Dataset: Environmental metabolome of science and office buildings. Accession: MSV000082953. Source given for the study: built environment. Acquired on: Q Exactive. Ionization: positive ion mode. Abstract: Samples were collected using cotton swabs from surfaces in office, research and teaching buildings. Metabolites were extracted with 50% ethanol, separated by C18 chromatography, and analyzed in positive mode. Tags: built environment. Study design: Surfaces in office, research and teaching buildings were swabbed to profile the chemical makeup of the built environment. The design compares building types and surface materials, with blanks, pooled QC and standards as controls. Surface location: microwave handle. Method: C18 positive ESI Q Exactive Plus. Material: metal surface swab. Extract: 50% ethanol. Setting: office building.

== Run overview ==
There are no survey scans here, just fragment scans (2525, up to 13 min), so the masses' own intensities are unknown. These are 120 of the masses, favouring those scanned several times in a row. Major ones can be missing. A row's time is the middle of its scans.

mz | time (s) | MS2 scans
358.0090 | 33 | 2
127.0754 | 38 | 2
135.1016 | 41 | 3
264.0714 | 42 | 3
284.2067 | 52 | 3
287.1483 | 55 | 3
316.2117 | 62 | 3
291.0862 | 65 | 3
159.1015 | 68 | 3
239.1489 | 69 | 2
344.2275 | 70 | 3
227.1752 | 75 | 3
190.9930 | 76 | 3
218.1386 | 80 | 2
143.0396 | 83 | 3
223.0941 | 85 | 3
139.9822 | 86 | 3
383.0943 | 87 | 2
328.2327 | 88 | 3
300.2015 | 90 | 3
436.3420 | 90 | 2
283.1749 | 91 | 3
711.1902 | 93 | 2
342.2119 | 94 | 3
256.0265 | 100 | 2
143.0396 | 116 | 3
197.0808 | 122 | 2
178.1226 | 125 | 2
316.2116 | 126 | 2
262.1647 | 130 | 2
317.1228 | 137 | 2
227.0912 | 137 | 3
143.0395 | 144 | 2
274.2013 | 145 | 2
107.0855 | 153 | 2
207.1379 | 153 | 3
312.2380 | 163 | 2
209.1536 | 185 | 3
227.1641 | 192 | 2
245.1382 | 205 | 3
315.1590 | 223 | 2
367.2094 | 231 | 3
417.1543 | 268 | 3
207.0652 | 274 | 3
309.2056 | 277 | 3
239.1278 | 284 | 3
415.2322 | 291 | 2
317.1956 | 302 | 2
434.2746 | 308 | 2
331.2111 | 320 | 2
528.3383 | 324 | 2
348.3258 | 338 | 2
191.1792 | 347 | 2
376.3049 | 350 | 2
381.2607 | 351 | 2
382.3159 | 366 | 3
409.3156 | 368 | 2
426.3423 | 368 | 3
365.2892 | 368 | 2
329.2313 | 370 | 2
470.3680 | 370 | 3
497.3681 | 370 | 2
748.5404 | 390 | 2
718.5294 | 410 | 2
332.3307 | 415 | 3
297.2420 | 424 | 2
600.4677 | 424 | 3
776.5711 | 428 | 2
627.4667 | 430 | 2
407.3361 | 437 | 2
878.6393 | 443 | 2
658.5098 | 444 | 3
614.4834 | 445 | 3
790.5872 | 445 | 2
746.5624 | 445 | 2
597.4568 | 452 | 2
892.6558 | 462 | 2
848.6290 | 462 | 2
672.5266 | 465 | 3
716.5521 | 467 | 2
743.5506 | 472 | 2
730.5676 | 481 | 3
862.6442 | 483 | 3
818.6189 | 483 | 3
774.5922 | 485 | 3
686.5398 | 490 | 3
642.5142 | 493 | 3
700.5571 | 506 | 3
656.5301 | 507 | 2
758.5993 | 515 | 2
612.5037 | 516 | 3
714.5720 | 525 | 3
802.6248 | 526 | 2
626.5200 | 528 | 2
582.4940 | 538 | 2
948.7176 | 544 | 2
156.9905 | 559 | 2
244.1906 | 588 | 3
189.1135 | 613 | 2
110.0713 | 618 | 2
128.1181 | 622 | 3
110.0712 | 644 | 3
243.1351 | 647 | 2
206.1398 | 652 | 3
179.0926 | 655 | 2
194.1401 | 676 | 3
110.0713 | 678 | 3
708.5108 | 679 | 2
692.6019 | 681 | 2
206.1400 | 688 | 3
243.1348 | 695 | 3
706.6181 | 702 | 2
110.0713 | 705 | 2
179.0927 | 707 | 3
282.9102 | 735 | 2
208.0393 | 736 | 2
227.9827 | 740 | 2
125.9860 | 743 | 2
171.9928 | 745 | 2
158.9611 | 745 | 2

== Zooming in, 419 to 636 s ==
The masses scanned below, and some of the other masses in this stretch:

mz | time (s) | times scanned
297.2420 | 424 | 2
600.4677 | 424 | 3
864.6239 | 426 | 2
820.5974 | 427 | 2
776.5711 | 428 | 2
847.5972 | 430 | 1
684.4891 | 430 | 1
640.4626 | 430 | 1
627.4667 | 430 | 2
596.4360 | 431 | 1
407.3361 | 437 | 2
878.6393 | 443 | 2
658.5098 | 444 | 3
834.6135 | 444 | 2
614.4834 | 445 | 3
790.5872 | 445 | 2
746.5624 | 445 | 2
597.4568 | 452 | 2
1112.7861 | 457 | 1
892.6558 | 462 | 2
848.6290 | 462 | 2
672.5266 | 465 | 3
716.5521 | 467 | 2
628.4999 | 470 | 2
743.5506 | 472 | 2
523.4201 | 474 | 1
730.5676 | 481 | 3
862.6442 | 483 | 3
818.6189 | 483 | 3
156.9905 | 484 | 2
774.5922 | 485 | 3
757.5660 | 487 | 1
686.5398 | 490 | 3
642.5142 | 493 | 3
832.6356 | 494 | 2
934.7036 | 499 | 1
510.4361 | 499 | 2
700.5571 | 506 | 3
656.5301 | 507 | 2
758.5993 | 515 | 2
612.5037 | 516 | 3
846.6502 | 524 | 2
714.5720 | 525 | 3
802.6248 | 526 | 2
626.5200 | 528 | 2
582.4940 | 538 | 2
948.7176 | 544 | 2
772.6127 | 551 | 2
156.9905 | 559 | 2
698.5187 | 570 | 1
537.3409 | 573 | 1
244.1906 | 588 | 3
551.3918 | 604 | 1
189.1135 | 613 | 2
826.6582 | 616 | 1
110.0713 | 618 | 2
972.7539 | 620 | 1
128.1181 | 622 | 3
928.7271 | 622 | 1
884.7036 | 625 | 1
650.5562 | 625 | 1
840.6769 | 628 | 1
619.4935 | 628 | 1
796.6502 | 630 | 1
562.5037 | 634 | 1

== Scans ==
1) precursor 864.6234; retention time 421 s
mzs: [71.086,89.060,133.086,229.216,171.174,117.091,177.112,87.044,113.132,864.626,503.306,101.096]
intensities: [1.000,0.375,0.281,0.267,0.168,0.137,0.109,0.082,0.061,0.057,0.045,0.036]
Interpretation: Likely formula C42H86O16 ([M+NH4]+, ion C42H90NO16+). This scan alone may not settle the call.
Possible structures for C42H86O16 [M+NH4]+ (probability): CCCCCCCCCCCCOCCOCCOCCOCCOCCOCCOCCOCCOCCOCCOCCOCCOCCOCCOCCO (27%); none of these (73%)
Annotated peaks: 71.086 = C5H11+; 87.044 = C4H7O2+; 89.060 = C4H9O2+; 113.132 = C8H17+; 117.091 = C6H13O2+; 133.086 = C6H13O3+; 171.174 = C11H23O+; 177.112 = C8H17O4+; 229.216 = C14H29O2+; 503.306 = C22H47O12+; 864.626 = C42H90NO16+ (precursor)

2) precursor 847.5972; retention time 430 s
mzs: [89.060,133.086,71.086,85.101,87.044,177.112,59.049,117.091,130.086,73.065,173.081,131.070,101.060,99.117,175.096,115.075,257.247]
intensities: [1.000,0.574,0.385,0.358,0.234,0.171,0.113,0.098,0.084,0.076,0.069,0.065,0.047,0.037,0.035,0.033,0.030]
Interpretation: Elutes with scan 1, and together they fit one molecule, C42H86O16, as [M+NH4]+ there and [M+H]+ here. The ion is then C42H87O16+.
Annotated peaks: 59.049 = C3H7O+; 71.086 = C5H11+; 73.065 = C4H9O+; 85.101 = C6H13+; 87.044 = C4H7O2+; 89.060 = C4H9O2+; 101.060 = C5H9O2+; 117.091 = C6H13O2+; 131.070 = C6H11O3+; 133.086 = C6H13O3+; 173.081 = C8H13O4+; 177.112 = C8H17O4+

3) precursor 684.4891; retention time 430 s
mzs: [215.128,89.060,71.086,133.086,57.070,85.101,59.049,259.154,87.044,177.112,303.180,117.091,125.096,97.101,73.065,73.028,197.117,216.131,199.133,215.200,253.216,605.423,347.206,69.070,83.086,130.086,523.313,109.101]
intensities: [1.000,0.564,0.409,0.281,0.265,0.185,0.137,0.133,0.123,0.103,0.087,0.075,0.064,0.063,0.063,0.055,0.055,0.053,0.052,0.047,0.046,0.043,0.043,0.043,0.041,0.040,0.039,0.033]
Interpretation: Ion formula probably C34H70NO12+. The call may need more than this one scan.
Annotated peaks: 57.070 = C4H9+; 59.049 = C3H7O+; 69.070 = C5H9+; 71.086 = C5H11+; 73.028 = C3H5O2+; 73.065 = C4H9O+; 83.086 = C6H11+; 85.101 = C6H13+; 87.044 = C4H7O2+; 89.060 = C4H9O2+; 97.101 = C7H13+; 117.091 = C6H13O2+; 125.096 = C8H13O+; 133.086 = C6H13O3+; 177.112 = C8H17O4+; 197.117 = C11H17O3+; 199.133 = C11H19O3+; 215.128 = C11H19O4+; 215.200 = C13H27O2+; 253.216 = C16H29O2+; 259.154 = C13H23O5+; 303.180 = C15H27O6+; 347.206 = C17H31O7+

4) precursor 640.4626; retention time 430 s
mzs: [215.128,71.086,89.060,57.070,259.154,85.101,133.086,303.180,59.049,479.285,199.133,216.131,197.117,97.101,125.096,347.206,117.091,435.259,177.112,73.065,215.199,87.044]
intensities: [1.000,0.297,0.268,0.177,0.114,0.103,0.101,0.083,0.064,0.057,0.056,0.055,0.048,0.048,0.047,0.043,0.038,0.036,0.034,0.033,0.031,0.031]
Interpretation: Ion formula probably C32H66NO11+. The call may need more than this one scan.
Annotated peaks: 57.070 = C4H9+; 59.049 = C3H7O+; 71.086 = C5H11+; 85.101 = C6H13+; 89.060 = C4H9O2+; 97.101 = C7H13+; 125.096 = C8H13O+; 133.086 = C6H13O3+; 197.117 = C11H17O3+; 199.133 = C11H19O3+; 215.128 = C11H19O4+; 259.154 = C13H23O5+; 303.180 = C15H27O6+; 347.206 = C17H31O7+

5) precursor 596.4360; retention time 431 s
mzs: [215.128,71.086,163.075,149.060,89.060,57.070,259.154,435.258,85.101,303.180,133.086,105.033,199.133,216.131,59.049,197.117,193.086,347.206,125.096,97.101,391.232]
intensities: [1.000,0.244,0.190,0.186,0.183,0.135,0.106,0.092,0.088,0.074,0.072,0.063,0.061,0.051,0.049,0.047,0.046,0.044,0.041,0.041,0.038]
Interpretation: Ion formula probably C30H62NO10+.
Possible structures for C30H58O10 [M+NH4]+ (probability): CCCCCCCCCCCCCCCCCCOCC(COC(=O)OC1C(O)C(O)C(O)C(CO)C1O)OC (19%); polysorbate 40, CCCCCCCCCCCCCCCC(=O)OCCOCC(OCCO)C1OCC(OCCO)C1OCCO (5%); none of these (76%)
Annotated peaks: 57.070 = C4H9+; 59.049 = C3H7O+; 71.086 = C5H11+; 85.101 = C6H13+; 89.060 = C4H9O2+; 97.101 = C7H13+; 105.033 = C7H5O+; 125.096 = C8H13O+; 133.086 = C6H13O3+; 149.060 = C9H9O2+; 163.075 = C10H11O2+; 193.086 = C11H13O3+; 197.117 = C11H17O3+; 199.133 = C11H19O3+; 215.128 = C11H19O4+; 259.154 = C13H23O5+; 303.180 = C15H27O6+

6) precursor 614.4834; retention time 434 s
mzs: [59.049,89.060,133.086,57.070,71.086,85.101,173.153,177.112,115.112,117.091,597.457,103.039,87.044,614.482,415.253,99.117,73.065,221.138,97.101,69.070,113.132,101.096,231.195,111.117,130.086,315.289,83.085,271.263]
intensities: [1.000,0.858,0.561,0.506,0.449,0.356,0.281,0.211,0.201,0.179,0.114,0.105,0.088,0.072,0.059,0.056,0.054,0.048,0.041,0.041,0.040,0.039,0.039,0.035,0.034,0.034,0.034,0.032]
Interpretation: [M+NH4]+ of C31H64O10; a weak lead is CCCCCCCCCCCCCOCCOCCOCCOCCOCCOCCOCCOCCOCCO or something close to it. Likely class: Organooxygen compounds.
Possible structures for C31H64O10 [M+NH4]+ (probability): CCCCCCCCCCCCCOCCOCCOCCOCCOCCOCCOCCOCCOCCO (9%); CCCCCCCCCCOCC(C)OCC(C)OCC(C)OCCOCCOCCOCCOCCOCCO (7%); CCCCCCCOCC(C)OCC(C)OCC(C)OCC(C)OCC(C)OCC(C)OCCOCCOCCO (in silico) (5%); none of these (79%)
Annotated peaks: 57.070 = C4H9+; 59.049 = C3H7O+; 69.070 = C5H9+; 71.086 = C5H11+; 73.065 = C4H9O+; 85.101 = C6H13+; 87.044 = C4H7O2+; 89.060 = C4H9O2+; 97.101 = C7H13+; 99.117 = C7H15+; 103.039 = C4H7O3+; 115.112 = C7H15O+; 117.091 = C6H13O2+; 133.086 = C6H13O3+; 173.153 = C10H21O2+; 177.112 = C8H17O4+; 221.138 = C10H21O5+; 415.253 = C18H39O10+; 597.457 = C31H65O10+; 614.482 = C31H68NO10+ (precursor)

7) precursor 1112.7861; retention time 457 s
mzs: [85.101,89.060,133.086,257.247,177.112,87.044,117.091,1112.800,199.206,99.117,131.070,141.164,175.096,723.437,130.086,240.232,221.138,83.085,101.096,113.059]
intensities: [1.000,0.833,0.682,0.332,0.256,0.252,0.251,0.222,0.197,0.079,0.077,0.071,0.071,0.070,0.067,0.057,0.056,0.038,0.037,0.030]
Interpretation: [M+NH4]+ of C54H110O21; a weak lead is CCCCCCCCCCCCCCOCCOCCOCCOCCOCCOCCOCCOCCOCCOCCOCCOCCOCCOCCOCCOCCOCCOCCOCCOCCO or something close to it. Likely class: Organooxygen compounds.
Annotated peaks: 85.101 = C6H13+; 87.044 = C4H7O2+; 89.060 = C4H9O2+; 99.117 = C7H15+; 117.091 = C6H13O2+; 131.070 = C6H11O3+; 133.086 = C6H13O3+; 141.164 = C10H21+; 175.096 = C8H15O4+; 177.112 = C8H17O4+; 199.206 = C13H27O+; 221.138 = C10H21O5+; 240.232 = C15H30NO+; 257.247 = C16H33O2+; 723.437 = C32H67O17+; 1112.800 = C54H114NO21+ (precursor)

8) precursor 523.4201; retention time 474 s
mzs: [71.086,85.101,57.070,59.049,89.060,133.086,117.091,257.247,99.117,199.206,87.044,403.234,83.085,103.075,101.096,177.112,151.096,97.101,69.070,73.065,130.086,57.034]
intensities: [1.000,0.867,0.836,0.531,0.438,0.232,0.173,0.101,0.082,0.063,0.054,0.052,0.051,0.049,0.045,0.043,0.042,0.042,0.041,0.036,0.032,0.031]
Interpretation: Likely formula C28H58O8 ([M+H]+, ion C28H59O8+). Likely class: Organooxygen compounds.
Annotated peaks: 57.070 = C4H9+; 59.049 = C3H7O+; 69.070 = C5H9+; 71.086 = C5H11+; 83.085 = C6H11+; 85.101 = C6H13+; 87.044 = C4H7O2+; 97.101 = C7H13+; 99.117 = C7H15+; 101.096 = C6H13O+; 103.075 = C5H11O2+; 117.091 = C6H13O2+; 151.096 = C6H15O4+; 199.206 = C13H27O+; 257.247 = C16H33O2+

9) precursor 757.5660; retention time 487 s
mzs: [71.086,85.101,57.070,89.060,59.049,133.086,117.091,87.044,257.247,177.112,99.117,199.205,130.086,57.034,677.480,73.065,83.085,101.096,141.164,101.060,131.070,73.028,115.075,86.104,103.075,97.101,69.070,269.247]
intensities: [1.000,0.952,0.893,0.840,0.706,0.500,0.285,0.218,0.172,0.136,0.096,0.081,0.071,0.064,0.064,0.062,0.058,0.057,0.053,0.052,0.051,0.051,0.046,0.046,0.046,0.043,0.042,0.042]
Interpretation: Likely formula C39H80O13 ([M+H]+, ion C39H81O13+). Likely class: Organooxygen compounds.
Annotated peaks: 57.034 = C3H5O+; 57.070 = C4H9+; 59.049 = C3H7O+; 69.070 = C5H9+; 71.086 = C5H11+; 73.028 = C3H5O2+; 73.065 = C4H9O+; 83.085 = C6H11+; 85.101 = C6H13+; 87.044 = C4H7O2+; 89.060 = C4H9O2+; 97.101 = C7H13+; 99.117 = C7H15+; 101.060 = C5H9O2+; 101.096 = C6H13O+; 103.075 = C5H11O2+; 115.075 = C6H11O2+; 117.091 = C6H13O2+; 131.070 = C6H11O3+; 133.086 = C6H13O3+; 141.164 = C10H21+; 177.112 = C8H17O4+; 199.205 = C13H27O+; 257.247 = C16H33O2+; 269.247 = C17H33O2+

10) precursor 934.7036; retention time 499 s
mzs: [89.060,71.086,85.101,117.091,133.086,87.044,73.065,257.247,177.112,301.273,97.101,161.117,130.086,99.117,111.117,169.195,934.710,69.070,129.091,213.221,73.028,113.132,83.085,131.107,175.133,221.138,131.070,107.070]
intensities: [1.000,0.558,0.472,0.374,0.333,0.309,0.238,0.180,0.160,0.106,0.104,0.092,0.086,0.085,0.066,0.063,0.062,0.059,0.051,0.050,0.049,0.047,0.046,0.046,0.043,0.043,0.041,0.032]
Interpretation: Likely formula C47H96O16 ([M+NH4]+, ion C47H100NO16+).
Annotated peaks: 69.070 = C5H9+; 71.086 = C5H11+; 73.028 = C3H5O2+; 73.065 = C4H9O+; 83.085 = C6H11+; 85.101 = C6H13+; 87.044 = C4H7O2+; 89.060 = C4H9O2+; 97.101 = C7H13+; 99.117 = C7H15+; 111.117 = C8H15+; 113.132 = C8H17+; 117.091 = C6H13O2+; 129.091 = C7H13O2+; 131.070 = C6H11O3+; 131.107 = C7H15O2+; 133.086 = C6H13O3+; 161.117 = C8H17O3+; 169.195 = C12H25+; 175.133 = C9H19O3+; 177.112 = C8H17O4+; 213.221 = C14H29O+; 221.138 = C10H21O5+; 257.247 = C16H33O2+; 301.273 = C18H37O3+; 934.710 = C47H100NO16+ (precursor)

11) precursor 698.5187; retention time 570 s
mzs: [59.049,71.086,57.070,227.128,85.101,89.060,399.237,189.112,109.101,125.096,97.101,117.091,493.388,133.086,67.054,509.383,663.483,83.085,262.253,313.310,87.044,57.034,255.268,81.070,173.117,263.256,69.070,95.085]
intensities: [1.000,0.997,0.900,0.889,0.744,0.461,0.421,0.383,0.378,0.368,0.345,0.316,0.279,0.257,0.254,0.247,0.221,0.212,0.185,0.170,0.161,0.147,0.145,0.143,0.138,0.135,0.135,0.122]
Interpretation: Ion formula probably C39H72NO9+.
Annotated peaks: 57.034 = C3H5O+; 57.070 = C4H9+; 59.049 = C3H7O+; 67.054 = C5H7+; 69.070 = C5H9+; 71.086 = C5H11+; 81.070 = C6H9+; 83.085 = C6H11+; 85.101 = C6H13+; 87.044 = C4H7O2+; 95.085 = C7H11+; 97.101 = C7H13+; 109.101 = C8H13+; 117.091 = C6H13O2+; 125.096 = C8H13O+; 173.117 = C9H17O3+; 189.112 = C9H17O4+; 227.128 = C12H19O4+; 255.268 = C17H35O+; 262.253 = C18H32N+; 313.310 = C20H41O2+; 399.237 = C21H35O7+; 493.388 = C30H53O5+; 509.383 = C30H53O6+; 663.483 = C39H67O8+

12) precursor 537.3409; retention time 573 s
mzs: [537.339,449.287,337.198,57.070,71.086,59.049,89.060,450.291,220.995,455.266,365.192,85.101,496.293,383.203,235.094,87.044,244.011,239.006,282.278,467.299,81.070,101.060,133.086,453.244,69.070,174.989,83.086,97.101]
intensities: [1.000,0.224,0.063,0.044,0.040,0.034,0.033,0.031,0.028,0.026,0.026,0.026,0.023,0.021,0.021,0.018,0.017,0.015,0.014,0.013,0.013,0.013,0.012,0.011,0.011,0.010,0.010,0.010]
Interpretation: Tentatively Butyryl trihexyl citrate, CCCCCCOC(=O)CC(CC(=O)OCCCCCC)(OC(=O)CCC)C(=O)OCCCCCC (C28H50O8, [M+Na]+).
Possible structures for C28H50O8 [M+Na]+ (probability): Butyryl trihexyl citrate, CCCCCCOC(=O)CC(CC(=O)OCCCCCC)(OC(=O)CCC)C(=O)OCCCCCC (64%); none of these (36%)
Annotated peaks: 57.070 = C4H9+; 59.049 = C3H7O+; 69.070 = C5H9+; 71.086 = C5H11+; 81.070 = C6H9+; 83.086 = C6H11+; 85.101 = C6H13+; 87.044 = C4H7O2+; 97.101 = C7H13+; 101.060 = C5H9O2+; 235.094 = C11H16NaO4+; 337.198 = C17H30NaO5+; 383.203 = C18H32NaO7+; 449.287 = C24H42NaO6+; 453.244 = C22H38NaO8+; 537.339 = C28H50NaO8+ (precursor)

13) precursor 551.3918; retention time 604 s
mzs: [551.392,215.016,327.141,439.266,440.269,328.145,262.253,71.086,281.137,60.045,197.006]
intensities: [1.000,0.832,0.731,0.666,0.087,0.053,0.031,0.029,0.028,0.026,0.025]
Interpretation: Likely formula C30H56O7 ([M+Na]+, ion C30H56NaO7+).
Possible structures for C30H56O7 [M+Na]+ (probability): tris(2-ethylhexyl) 2-hydroxypropane-1,2,3-tricarboxylate, CCCCC(CC)COC(=O)CC(O)(CC(=O)OCC(CC)CCCC)C(=O)OCC(CC)CCCC (10%); trioctan-3-yl 2-hydroxypropane-1,2,3-tricarboxylate, CCCCCC(CC)OC(=O)CC(O)(CC(=O)OC(CC)CCCCC)C(=O)OC(CC)CCCCC (7%); CC(C)(C)CC(C)(C)OC(=O)CC(O)(CC(=O)OC(C)(C)CC(C)(C)C)C(=O)OC(C)(C)CC(C)(C)C (6%); trioctan-4-yl 2-hydroxypropane-1,2,3-tricarboxylate, CCCCC(CCC)OC(=O)CC(O)(CC(=O)OC(CCC)CCCC)C(=O)OC(CCC)CCCC (5%); trioctan-2-yl 2-hydroxypropane-1,2,3-tricarboxylate, CCCCCCC(C)OC(=O)CC(O)(CC(=O)OC(C)CCCCCC)C(=O)OC(C)CCCCCC (4%); none of these (68%)
Annotated peaks: 215.016 = C6H8NaO7+; 327.141 = C14H24NaO7+; 439.266 = C22H40NaO7+; 551.392 = C30H56NaO7+ (precursor)

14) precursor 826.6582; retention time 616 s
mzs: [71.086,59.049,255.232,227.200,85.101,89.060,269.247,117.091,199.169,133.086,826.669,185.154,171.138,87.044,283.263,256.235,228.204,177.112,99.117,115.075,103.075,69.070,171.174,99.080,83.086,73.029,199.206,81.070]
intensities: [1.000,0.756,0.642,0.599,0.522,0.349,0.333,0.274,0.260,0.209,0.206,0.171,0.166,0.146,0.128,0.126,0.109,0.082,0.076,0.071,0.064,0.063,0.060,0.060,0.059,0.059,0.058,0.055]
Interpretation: Low-mass fragments fit 171.174 C11H23O+, 171.138 C10H19O2+, 133.086 C6H13O3+, 117.091 C6H13O2+, 115.075 C6H11O2+, 103.075 C5H11O2+, 99.117 C7H15+, 99.080 C6H11O+, 89.060 C4H9O2+, 87.044 C4H7O2+, 85.101 C6H13+, 83.086 C6H11+, 81.070 C6H9+, 73.029 C3H5O2+, 71.086 C5H11+, 69.070 C5H9+, 59.049 C3H7O+.

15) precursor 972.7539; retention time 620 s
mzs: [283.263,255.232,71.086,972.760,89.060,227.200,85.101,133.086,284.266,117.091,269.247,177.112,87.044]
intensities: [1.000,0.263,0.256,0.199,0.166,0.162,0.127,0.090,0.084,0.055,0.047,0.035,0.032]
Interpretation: Low-mass fragments fit 133.086 C6H13O3+, 117.091 C6H13O2+, 89.060 C4H9O2+, 85.101 C6H13+, 71.086 C5H11+.

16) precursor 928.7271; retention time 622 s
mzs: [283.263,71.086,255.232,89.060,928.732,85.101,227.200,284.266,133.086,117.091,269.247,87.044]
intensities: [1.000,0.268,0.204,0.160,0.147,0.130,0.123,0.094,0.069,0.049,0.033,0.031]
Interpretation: Low-mass fragments fit 133.086 C6H13O3+, 89.060 C4H9O2+, 85.101 C6H13+, 71.086 C5H11+.

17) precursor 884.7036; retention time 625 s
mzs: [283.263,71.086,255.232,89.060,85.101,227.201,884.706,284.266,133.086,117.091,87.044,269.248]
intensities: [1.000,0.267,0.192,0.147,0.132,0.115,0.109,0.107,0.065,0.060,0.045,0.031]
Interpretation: Low-mass fragments fit 133.086 C6H13O3+, 117.091 C6H13O2+, 89.060 C4H9O2+, 85.101 C6H13+, 71.086 C5H11+.

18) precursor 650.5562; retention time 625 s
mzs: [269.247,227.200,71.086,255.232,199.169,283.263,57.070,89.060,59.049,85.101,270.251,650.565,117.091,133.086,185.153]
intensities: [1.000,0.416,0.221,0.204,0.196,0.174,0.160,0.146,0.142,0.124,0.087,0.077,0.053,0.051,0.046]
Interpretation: Ranked ion formulas (unconfirmed): C36H76NO8+ 0.49. Low-mass fragments fit 133.086 C6H13O3+, 117.091 C6H13O2+, 89.060 C4H9O2+, 85.101 C6H13+, 71.086 C5H11+, 59.049 C3H7O+, 57.070 C4H9+.

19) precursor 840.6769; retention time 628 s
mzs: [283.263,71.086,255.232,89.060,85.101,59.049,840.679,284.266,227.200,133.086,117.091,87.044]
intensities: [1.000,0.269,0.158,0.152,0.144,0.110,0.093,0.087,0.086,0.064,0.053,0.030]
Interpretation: Low-mass fragments fit 133.086 C6H13O3+, 117.091 C6H13O2+, 89.060 C4H9O2+, 85.101 C6H13+, 71.086 C5H11+, 59.049 C3H7O+.

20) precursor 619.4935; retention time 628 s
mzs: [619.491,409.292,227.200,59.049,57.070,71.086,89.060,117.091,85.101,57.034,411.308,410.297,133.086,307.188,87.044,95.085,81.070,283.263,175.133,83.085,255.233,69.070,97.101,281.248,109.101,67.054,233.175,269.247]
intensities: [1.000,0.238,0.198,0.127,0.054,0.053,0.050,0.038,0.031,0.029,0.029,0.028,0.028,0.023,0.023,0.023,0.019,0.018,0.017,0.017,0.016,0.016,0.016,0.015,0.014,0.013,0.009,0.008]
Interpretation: Low-mass fragments fit 133.086 C6H13O3+, 117.091 C6H13O2+, 109.101 C8H13+, 97.101 C7H13+, 95.085 C7H11+, 89.060 C4H9O2+, 87.044 C4H7O2+, 85.101 C6H13+, 83.085 C6H11+, 81.070 C6H9+, 71.086 C5H11+, 69.070 C5H9+, 67.054 C5H7+, 59.049 C3H7O+, 57.070 C4H9+, 57.034 C3H5O+.

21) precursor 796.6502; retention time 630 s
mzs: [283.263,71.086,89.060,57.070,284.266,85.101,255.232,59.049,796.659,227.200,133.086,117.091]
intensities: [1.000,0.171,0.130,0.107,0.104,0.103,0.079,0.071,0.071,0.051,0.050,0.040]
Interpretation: Low-mass fragments fit 89.060 C4H9O2+, 85.101 C6H13+, 71.086 C5H11+, 59.049 C3H7O+, 57.070 C4H9+.

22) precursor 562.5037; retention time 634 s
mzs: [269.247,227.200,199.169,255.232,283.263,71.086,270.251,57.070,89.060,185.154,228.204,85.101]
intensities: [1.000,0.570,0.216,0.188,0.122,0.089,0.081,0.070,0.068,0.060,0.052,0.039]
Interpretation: Ranked ion formulas (unconfirmed): C32H68NO6+ 0.79. The first would be C32H64O6 as [M+NH4]+. Under C32H68NO6+: fragments: 283.263 C18H35O2+, 269.247 C17H33O2+, 255.232 C16H31O2+, 227.200 C14H27O2+, 199.169 C12H23O2+, 185.154 C11H21O2+, 71.086 C5H11+, 57.070 C4H9+.

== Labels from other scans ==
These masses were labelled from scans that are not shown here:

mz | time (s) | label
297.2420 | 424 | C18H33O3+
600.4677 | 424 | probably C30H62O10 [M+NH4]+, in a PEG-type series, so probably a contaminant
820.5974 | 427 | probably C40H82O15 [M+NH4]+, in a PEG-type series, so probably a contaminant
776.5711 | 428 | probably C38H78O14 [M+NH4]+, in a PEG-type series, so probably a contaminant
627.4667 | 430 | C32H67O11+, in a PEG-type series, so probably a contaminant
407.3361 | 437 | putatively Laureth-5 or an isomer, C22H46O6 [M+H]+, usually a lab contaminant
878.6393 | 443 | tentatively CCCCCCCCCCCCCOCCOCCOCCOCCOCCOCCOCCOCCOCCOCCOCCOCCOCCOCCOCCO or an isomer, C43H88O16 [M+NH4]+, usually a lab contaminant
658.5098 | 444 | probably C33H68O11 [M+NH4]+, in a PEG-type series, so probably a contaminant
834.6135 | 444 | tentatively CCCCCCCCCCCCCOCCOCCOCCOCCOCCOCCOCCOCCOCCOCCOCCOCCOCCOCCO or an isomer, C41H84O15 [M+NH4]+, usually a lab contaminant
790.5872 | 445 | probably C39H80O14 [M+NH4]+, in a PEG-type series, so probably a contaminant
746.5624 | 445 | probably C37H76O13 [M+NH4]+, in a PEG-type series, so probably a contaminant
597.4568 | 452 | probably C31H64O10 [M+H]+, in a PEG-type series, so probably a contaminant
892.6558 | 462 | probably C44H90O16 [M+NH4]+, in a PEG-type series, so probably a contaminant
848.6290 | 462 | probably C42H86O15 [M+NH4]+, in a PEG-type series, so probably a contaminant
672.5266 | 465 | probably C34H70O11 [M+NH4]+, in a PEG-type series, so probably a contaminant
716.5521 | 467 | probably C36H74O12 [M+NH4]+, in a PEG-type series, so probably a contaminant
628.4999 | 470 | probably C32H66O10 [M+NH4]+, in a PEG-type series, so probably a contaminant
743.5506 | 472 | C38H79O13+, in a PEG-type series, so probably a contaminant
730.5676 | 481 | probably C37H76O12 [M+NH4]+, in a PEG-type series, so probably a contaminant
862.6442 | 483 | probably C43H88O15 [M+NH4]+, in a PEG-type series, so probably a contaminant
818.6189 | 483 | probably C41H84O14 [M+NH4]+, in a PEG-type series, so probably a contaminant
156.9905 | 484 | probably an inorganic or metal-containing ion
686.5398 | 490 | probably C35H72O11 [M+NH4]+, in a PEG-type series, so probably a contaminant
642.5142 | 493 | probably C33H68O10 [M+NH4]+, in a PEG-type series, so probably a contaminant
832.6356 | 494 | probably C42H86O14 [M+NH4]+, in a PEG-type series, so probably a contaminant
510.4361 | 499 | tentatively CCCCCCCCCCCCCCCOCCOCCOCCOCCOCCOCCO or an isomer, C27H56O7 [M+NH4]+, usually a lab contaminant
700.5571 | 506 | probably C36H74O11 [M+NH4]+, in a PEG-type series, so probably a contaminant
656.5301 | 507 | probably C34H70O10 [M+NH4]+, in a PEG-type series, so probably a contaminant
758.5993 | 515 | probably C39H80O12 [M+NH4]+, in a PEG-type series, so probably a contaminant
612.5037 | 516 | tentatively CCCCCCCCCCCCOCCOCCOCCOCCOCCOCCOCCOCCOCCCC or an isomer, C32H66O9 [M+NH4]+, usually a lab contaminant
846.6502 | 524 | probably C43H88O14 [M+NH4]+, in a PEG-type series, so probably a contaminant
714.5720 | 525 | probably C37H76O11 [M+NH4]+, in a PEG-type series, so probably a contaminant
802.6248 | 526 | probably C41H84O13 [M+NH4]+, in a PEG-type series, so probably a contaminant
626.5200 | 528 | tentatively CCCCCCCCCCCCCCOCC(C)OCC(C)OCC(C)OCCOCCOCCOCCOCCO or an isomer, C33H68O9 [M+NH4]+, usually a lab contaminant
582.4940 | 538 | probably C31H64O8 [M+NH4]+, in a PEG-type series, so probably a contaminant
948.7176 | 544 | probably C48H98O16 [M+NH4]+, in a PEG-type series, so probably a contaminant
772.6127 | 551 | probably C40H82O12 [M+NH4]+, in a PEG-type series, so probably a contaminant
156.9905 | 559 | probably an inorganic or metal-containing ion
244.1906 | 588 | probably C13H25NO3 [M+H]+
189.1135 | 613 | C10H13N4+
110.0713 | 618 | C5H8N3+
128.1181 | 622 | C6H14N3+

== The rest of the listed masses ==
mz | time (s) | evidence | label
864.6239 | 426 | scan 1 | probably C42H86O16 [M+NH4]+, in a PEG-type series, so probably a contaminant
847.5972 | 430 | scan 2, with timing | probably [M+H]+ of the molecule that gives 864.6239 (C42H86O16), in a PEG-type series, so probably a contaminant
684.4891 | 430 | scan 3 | tentatively C34H70NO12+
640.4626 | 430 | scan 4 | tentatively C32H66NO11+
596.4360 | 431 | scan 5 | tentatively C30H62NO10+
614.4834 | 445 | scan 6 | tentatively CCCCCCCCCCCCCOCCOCCOCCOCCOCCOCCOCCOCCOCCO or an isomer, C31H64O10 [M+NH4]+, usually a lab contaminant
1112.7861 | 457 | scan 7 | tentatively CCCCCCCCCCCCCCOCCOCCOCCOCCOCCOCCOCCOCCOCCOCCOCCOCCOCCOCCOCCOCCOCCOCCOCCOCCO or an isomer, C54H110O21 [M+NH4]+, usually a lab contaminant
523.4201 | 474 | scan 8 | probably C28H58O8 [M+H]+, in a PEG-type series, so probably a contaminant
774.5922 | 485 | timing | probably [M+NH4]+ of the molecule that gives 757.5660 (C39H80O13)
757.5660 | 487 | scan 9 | probably C39H80O13 [M+H]+
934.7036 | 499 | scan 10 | probably C47H96O16 [M+NH4]+, in a PEG-type series, so probably a contaminant
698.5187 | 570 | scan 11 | tentatively C39H72NO9+
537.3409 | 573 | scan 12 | tentatively Butyryl trihexyl citrate, C28H50O8 [M+Na]+, usually a lab contaminant
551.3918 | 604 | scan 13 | probably C30H56O7 [M+Na]+
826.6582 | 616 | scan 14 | unknown
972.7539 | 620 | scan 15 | unknown
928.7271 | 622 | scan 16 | unknown
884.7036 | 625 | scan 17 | unknown
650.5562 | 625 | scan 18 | unknown
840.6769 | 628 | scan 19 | unknown
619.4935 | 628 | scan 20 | unknown
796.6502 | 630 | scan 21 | unknown
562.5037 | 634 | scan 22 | unknown

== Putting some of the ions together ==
- At 426 s, 2 masses probably come from one molecule, C42H86O16, in a PEG-type series, so probably a contaminant: 864.6239 [M+NH4]+ and 847.5972 [M+H]+.
- At 487 s, 2 masses probably come from one molecule, C39H80O13: 757.5660 [M+H]+ and 774.5922 [M+NH4]+.